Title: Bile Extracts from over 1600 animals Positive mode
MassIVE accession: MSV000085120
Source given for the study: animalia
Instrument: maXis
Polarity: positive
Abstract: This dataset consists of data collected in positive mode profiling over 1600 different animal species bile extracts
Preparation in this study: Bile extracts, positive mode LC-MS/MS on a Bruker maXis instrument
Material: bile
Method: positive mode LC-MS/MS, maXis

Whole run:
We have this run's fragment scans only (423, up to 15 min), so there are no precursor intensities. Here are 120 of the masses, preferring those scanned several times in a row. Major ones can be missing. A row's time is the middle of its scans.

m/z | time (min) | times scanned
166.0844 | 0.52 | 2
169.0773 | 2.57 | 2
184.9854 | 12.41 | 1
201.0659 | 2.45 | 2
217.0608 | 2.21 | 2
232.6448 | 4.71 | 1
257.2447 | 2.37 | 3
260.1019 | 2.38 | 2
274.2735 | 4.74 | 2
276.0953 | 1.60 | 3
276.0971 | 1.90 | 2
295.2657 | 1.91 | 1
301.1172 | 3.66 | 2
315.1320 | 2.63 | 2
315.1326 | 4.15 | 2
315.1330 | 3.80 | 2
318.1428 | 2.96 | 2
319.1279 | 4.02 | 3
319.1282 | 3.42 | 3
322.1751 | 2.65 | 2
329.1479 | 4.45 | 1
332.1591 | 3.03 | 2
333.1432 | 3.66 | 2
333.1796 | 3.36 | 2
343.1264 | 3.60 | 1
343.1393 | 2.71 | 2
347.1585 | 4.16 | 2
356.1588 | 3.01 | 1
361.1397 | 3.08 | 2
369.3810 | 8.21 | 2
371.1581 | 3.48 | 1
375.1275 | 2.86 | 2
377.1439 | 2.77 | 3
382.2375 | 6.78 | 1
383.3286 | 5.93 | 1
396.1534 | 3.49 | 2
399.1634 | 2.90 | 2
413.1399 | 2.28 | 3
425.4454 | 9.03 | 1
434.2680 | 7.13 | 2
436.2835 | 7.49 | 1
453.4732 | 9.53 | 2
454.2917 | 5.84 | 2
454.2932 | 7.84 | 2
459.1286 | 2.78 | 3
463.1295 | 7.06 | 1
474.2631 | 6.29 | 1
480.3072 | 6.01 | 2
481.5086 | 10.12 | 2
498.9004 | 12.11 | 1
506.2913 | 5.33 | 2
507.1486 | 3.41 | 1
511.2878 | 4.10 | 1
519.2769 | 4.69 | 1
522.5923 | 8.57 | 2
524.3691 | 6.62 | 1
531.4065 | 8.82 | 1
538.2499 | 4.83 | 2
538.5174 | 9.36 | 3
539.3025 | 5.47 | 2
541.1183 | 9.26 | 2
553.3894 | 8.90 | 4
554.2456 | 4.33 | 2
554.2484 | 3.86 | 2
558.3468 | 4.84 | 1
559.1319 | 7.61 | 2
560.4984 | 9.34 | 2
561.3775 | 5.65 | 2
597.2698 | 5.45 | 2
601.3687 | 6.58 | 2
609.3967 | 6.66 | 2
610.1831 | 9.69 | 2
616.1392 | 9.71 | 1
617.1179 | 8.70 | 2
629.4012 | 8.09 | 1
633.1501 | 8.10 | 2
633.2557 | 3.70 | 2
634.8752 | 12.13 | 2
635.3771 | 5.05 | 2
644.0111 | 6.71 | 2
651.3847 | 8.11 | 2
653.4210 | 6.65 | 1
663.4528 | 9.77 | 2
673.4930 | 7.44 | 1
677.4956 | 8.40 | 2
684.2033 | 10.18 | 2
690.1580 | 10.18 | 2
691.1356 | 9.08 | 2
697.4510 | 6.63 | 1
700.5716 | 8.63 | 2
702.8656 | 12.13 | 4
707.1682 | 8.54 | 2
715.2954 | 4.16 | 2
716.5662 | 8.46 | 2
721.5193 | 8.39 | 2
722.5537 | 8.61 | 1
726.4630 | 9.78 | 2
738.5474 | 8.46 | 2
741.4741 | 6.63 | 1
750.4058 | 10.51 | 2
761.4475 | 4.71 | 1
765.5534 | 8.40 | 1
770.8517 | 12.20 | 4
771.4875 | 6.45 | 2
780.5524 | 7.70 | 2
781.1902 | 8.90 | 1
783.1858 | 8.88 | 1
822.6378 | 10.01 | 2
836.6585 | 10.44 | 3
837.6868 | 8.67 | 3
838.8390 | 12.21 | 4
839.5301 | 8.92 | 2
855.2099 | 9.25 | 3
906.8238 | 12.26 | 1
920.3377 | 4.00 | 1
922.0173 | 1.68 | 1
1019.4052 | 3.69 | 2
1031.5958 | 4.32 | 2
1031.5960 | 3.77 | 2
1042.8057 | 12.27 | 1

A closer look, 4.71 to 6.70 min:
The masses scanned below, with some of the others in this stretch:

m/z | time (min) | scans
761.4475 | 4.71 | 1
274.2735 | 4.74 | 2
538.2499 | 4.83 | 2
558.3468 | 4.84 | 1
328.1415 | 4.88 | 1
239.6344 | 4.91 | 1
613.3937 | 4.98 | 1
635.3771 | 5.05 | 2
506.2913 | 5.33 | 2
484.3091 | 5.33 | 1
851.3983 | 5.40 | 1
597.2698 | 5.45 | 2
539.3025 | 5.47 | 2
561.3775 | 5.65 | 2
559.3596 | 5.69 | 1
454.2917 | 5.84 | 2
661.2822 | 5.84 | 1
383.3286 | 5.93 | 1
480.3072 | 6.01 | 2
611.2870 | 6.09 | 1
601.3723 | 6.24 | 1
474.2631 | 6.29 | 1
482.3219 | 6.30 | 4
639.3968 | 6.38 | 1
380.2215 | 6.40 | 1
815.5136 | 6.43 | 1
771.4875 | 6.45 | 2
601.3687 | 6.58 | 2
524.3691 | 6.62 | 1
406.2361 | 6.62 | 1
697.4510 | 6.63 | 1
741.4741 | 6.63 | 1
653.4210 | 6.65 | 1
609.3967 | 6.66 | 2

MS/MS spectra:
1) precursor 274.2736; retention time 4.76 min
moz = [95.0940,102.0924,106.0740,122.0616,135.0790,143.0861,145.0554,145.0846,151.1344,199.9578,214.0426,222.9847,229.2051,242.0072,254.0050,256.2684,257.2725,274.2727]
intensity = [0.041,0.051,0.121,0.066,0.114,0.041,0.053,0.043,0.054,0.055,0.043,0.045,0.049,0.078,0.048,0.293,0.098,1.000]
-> Best ion formula, uncertain: C16H36NO2+.

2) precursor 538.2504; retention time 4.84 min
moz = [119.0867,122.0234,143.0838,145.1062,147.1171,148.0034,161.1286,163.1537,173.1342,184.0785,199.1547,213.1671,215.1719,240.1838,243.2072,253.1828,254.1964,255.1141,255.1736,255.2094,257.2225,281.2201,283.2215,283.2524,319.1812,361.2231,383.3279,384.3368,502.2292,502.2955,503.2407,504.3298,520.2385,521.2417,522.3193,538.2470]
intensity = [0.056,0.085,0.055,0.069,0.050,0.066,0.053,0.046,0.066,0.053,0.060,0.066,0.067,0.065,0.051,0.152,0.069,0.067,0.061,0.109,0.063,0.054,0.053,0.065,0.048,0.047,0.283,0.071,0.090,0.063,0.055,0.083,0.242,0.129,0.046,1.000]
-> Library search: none. No formula scored well. Losses from the precursor: 2 H2O to 502.2292. By mass alone: 147.1171 C11H15+.

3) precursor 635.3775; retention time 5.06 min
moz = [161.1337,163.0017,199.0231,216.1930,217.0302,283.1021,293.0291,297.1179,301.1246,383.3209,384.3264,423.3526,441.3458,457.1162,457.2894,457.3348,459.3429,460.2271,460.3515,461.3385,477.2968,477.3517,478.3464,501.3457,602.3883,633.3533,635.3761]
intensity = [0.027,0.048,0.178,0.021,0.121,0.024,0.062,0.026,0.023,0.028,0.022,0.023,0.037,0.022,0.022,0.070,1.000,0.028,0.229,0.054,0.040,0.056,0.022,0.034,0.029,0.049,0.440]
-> Ion C33H56NaO10+, likely [M+Na]+ of C33H56O10; structure open. Estimated probability 0.87. Likely class: Steroids and steroid derivatives.
Peak assignments: m/z 199.0231 C8H7O6+; m/z 459.3429 C27H48NaO4+; m/z 635.3761 precursor
Structure candidates for C33H56O10 [M+Na]+, most likely first: cholestane-3,7,12,25-tetrol-3-glucuronide, CC(CCCC(C)(C)O)C1CCC2C3C(O)CC4CC(OC5OC(C(=O)O)C(O)C(O)C5O)CCC4(C)C3CC(O)C12C: 0.16; CC(C)CC(CC(C)C1CCC2C3C(O)CC4CC(O)CCC4(C)C3CC(O)C12C)OC1OC(C(=O)O)C(O)C(O)C1O: 0.03; none of these: 0.81

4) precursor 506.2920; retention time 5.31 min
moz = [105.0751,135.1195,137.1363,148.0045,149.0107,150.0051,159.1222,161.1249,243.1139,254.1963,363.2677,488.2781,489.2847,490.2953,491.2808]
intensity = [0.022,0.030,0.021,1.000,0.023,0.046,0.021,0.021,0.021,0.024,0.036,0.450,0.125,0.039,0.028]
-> Ion C26H45NNaO5S+, likely [M+Na]+ of C26H45NO5S; structure open. Estimated probability 0.96. Likely class: Steroids and steroid derivatives.
Peak assignments: m/z 148.0045 C2H7NNaO3S+; m/z 488.2781 C26H43NNaO4S+
Structure candidates for C26H45NO5S [M+Na]+, most likely first: CC(CCC(=O)NCCS(=O)(=O)O)C1CCC2C3C(O)CC4CCCCC4(C)C3CCC12C: 0.08; CC(CCC(=O)NCCS(=O)(=O)O)C1CCC2C3CCC4CC(O)CCC4(C)C3CC(C)C12: 0.04; none of these: 0.88

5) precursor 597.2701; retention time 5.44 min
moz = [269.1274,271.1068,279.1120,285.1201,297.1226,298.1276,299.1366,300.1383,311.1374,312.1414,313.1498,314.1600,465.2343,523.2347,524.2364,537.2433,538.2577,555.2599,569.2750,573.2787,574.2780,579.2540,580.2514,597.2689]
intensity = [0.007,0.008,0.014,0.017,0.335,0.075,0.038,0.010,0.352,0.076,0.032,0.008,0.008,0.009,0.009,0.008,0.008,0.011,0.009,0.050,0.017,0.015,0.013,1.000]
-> Ion C34H37N4O6+, likely [M+H]+ of C34H36N4O6; structure open. Estimated probability 0.91. Likely class: Tetrapyrroles and derivatives.
Peak assignments: m/z 285.1201 C11H17N4O5+; m/z 297.1226 C17H17N2O3+; m/z 311.1374 C18H19N2O3+; m/z 313.1498 C13H21N4O5+; m/z 597.2689 precursor
Structure candidates for C34H36N4O6 [M+H]+, most likely first: C=CC1=C(C)C(C=c2[nH]c(=Cc3[nH]c(C=C4NC(=O)C(C)=C4C=C)c(C)c3CCC(=O)O)c(CCC(=O)OC)c2C)=NC1=O (in silico): 0.05; C=CC1=C(C)C(C=c2[nH]c(=Cc3[nH]c(C=C4NC(=O)C(C)=C4C=C)c(C)c3CCC(=O)OC)c(CCC(=O)O)c2C)=NC1=O (in silico): 0.05; none of these: 0.90

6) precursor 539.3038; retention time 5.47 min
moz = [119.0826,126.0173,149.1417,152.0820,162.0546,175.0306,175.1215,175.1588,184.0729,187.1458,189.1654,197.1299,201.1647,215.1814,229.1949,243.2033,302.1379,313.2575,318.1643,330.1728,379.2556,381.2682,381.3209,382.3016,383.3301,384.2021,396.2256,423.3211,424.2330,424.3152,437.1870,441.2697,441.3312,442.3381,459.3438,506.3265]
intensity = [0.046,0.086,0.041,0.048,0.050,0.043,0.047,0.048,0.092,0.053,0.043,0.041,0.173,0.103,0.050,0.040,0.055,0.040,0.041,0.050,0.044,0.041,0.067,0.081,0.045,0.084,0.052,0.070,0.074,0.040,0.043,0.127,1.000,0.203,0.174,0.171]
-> Ion C27H48NaO7S+, likely [M+Na]+ of C27H48O7S; structure open. Estimated probability 0.80. Likely class: Steroids and steroid derivatives. A better scan would help confirm this.
Peak assignments: m/z 201.1647 C15H21+; m/z 229.1949 C17H25+; m/z 381.2682 C19H41O5S+; m/z 381.3209 C24H45OS+; m/z 383.3301 C25H44NaO+; m/z 441.2697 C24H41O5S+; m/z 441.3312 C27H46NaO3+; m/z 459.3438 C27H48NaO4+

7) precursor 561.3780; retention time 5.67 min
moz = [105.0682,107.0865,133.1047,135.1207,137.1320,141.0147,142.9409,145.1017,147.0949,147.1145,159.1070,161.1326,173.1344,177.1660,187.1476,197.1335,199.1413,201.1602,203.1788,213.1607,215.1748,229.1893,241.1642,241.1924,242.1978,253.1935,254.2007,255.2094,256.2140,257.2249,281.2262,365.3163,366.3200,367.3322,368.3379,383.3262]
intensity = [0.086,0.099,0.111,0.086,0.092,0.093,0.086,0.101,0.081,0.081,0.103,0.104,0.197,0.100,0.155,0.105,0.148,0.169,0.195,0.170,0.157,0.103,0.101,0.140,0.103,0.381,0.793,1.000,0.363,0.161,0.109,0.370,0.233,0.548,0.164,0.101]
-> Ion formula C33H53O7+; adduct and structure open. A better scan would help confirm this. Much of the strong signal is not assigned to this ion.

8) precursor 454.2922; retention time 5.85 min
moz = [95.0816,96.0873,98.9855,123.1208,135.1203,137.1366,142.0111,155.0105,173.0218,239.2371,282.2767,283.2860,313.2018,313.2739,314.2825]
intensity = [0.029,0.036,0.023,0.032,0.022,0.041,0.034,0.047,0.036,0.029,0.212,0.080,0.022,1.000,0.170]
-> Fragments are those of a lysophosphatidylethanolamine. Mass fits LPE 16:0, C21H44NO7P, as [M+H]+.
Peak assignments: m/z 155.0105 C3H8O5P+; m/z 313.2739 C19H37O3+

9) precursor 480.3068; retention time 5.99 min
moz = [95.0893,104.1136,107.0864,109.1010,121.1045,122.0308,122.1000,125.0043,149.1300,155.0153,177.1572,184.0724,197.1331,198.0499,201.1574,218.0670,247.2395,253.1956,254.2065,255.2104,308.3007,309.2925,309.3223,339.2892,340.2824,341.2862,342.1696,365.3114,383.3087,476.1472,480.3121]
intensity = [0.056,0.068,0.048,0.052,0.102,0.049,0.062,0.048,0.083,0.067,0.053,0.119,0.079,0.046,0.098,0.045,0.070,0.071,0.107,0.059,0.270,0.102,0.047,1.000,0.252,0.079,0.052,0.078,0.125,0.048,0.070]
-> Ion formula C23H47NO7P+; adduct and structure open. Estimated probability 1.00. Likely class: Glycerophospholipids.
Peak assignments: m/z 107.0864 C8H11+; m/z 109.1010 C8H13+; m/z 184.0724 C5H15NO4P+; m/z 197.1331 C15H17+; m/z 253.1956 C19H25+; m/z 255.2104 C19H27+; m/z 339.2892 C21H39O3+; m/z 342.1696 C13H29NO7P+; m/z 480.3121 precursor

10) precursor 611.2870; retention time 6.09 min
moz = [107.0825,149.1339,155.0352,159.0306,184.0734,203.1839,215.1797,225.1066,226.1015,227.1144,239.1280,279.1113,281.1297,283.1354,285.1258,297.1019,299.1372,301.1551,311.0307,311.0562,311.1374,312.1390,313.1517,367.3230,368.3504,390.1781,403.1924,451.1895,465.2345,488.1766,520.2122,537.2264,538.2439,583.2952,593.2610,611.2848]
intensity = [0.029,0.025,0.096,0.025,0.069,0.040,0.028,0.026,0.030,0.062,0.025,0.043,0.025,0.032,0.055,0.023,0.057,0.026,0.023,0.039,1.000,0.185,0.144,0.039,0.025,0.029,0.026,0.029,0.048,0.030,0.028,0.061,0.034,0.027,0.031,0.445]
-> Best ion formula, uncertain: C35H39N4O6+. Estimated probability 0.78.
Peak assignments: m/z 227.1144 C9H15N4O3+; m/z 279.1113 C17H15N2O2+; m/z 311.1374 C18H19N2O3+; m/z 313.1517 C13H21N4O5+; m/z 465.2345 C34H29N2+; m/z 611.2848 precursor
Structure candidates for C35H38N4O6 [M+H]+, most likely first: COc1cc(-c2ccc(N3CCCN(c4ccc(-c5cc(OC)c(C(C)=O)c(OC)c5)cn4)CC3)nc2)cc(OC)c1C(C)=O: 0.20; C=CC1=C(C)C(O)=NC1=Cc1[nH]c(C=C2N=C(C=C3N=C(O)C(C=C)=C3C)C(C)=C2CCC(=O)OC)c(CCC(=O)OC)c1C: 0.05; CCC1c2cc3[nH]c4c(c3C)C(=O)C(C(=O)OC)c4c3nc(cc4[nH]c(cc(n2)C1C)c(C(C)=O)c4C)C(C)C3CCC(=O)O: 0.04; none of these: 0.71

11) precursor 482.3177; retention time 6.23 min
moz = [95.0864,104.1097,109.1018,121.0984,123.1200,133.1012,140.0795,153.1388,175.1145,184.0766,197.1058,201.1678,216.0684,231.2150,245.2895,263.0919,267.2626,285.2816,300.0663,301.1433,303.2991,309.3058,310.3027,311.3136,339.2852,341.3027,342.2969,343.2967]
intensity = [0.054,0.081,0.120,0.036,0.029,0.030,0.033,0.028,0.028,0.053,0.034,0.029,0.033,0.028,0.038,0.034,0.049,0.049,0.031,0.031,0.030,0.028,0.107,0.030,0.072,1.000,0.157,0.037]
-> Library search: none. No formula scored well. By mass alone: 109.1018 C8H13+, 95.0864 C7H11+.

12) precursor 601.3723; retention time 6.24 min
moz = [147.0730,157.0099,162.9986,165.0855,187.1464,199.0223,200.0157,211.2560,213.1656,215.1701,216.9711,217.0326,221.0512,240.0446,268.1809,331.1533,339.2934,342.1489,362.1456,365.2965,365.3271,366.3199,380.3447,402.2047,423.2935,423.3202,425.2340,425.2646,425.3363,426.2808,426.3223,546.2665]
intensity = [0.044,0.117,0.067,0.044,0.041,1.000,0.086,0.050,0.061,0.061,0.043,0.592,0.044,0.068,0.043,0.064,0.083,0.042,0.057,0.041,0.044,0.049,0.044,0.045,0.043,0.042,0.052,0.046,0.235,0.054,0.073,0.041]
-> Ion C33H54NaO8+, likely [M+Na]+ of C33H54O8; structure open. A better scan would help confirm this. Estimated probability 0.73.
Peak assignments: m/z 157.0099 C4H6NaO5+; m/z 199.0223 C6H8NaO6+; m/z 217.0326 C6H10NaO7+; m/z 423.2935 C21H43O8+; m/z 425.2646 C25H38NaO4+

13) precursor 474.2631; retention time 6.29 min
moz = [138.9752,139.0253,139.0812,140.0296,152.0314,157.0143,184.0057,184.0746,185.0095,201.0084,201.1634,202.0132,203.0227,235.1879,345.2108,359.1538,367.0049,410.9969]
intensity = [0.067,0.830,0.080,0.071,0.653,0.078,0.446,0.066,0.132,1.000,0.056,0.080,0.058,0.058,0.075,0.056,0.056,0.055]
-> Ion C25H41NNaO4S+, likely [M+Na]+ of C25H41NO4S; structure open. Estimated probability 0.84. Likely class: Prenol lipids.
Peak assignments: m/z 152.0314 C5H7NNaO3+; m/z 184.0057 C7H6NO3S+; m/z 184.0746 C12H10NO+; m/z 201.0084 C7H7NO4S+•; m/z 201.1634 C15H21+; m/z 345.2108 C18H33O4S+
Structure candidates for C25H41NO4S [M+Na]+, most likely first: CC(=O)NC(CS(=O)CC=C(C)CCC=C(C)CCC=C(C)CCC=C(C)C)C(=O)O: 0.48; none of these: 0.52

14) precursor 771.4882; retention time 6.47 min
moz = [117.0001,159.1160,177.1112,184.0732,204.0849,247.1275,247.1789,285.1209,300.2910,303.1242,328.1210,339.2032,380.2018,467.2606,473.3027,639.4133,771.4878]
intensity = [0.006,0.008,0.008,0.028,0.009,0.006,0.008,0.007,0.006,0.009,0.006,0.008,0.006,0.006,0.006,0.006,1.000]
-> Tentatively the lipid PS 34:5 (C40H68NO10P, [M+NH4]+). Estimated probability 0.52.
Peak assignments: m/z 159.1160 C12H15+; m/z 184.0732 C5H15NO4P+; m/z 247.1275 C10H19N2O5+; m/z 285.1209 C9H22N2O6P+; m/z 300.2910 C18H38NO2+; m/z 380.2018 C27H26NO+; m/z 771.4878 precursor

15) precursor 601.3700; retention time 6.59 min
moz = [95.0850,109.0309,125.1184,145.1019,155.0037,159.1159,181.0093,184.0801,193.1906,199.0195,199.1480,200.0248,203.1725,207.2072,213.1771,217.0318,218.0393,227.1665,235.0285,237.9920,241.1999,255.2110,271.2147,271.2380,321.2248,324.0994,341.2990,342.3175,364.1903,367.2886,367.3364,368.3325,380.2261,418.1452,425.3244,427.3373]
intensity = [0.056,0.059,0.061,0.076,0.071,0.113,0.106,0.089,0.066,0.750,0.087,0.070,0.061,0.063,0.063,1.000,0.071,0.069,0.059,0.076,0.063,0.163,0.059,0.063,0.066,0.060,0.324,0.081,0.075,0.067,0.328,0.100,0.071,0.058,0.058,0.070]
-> Best ion formula, uncertain: C33H54NaO8+. Estimated probability 0.80. Likely class: Steroids and steroid derivatives.
Peak assignments: m/z 95.0850 C7H11+; m/z 145.1019 C11H13+; m/z 159.1159 C12H15+; m/z 199.1480 C15H19+; m/z 217.0318 C6H10NaO7+; m/z 255.2110 C19H27+; m/z 367.3364 C27H43+

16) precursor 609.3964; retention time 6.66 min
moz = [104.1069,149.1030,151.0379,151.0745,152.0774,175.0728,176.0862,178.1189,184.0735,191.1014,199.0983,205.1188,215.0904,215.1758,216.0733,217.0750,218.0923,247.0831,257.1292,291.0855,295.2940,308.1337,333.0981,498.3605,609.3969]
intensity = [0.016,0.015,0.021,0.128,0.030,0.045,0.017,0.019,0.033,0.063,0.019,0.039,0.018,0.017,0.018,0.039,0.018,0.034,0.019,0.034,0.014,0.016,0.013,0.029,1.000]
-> Best ion formula, uncertain: C34H57O9+. A better scan would help confirm this.

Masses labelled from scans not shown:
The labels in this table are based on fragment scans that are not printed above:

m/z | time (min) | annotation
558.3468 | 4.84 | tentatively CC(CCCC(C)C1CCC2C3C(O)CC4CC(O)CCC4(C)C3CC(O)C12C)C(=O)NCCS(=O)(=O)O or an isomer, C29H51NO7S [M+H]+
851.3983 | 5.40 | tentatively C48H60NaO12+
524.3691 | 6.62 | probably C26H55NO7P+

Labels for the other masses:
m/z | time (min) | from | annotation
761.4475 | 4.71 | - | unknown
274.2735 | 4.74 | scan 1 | tentatively C16H36NO2+
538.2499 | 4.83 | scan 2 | unknown
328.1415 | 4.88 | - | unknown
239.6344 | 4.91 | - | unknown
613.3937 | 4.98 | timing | probably [M+H]+ of the molecule that gives 635.3771 (C33H56O10)
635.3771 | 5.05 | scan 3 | probably C33H56O10 [M+Na]+
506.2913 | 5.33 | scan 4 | probably C26H45NO5S [M+Na]+
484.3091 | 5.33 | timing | probably [M+H]+ of the molecule that gives 506.2913 (C26H45NO5S)
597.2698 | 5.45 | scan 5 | probably C34H36N4O6 [M+H]+
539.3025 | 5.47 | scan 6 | probably C27H48O7S [M+Na]+
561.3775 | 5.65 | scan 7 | probably C33H53O7+ (the spectrum may be mixed)
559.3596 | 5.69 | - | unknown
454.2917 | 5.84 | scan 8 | LPE 16:0, C21H44NO7P [M+H]+
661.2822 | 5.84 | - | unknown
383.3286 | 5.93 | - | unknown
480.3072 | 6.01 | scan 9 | C23H47NO7P+
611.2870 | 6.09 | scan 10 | tentatively C35H39N4O6+
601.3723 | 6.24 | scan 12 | probably C33H54O8 [M+Na]+
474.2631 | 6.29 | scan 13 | probably C25H41NO4S [M+Na]+
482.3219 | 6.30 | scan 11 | unknown
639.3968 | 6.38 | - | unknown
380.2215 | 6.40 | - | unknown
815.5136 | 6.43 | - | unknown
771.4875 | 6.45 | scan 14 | tentatively PS 34:5, C40H68NO10P [M+NH4]+
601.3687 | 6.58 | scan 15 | tentatively C33H54NaO8+
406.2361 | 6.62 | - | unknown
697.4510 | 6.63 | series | likely an ethoxylated polymer, in a series with steps of C2H4O
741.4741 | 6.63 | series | likely an ethoxylated polymer, in a series with steps of C2H4O
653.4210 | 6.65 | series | likely an ethoxylated polymer, in a series with steps of C2H4O
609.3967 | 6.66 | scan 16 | tentatively C34H57O9+, in a PEG-type series, so probably a contaminant

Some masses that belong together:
- At 5.05 min, 2 masses probably come from one molecule, C33H56O10: 635.3771 [M+Na]+ and 613.3937 [M+H]+.
- At 5.33 min, 2 masses probably come from one molecule, C26H45NO5S: 506.2913 [M+Na]+ and 484.3091 [M+H]+.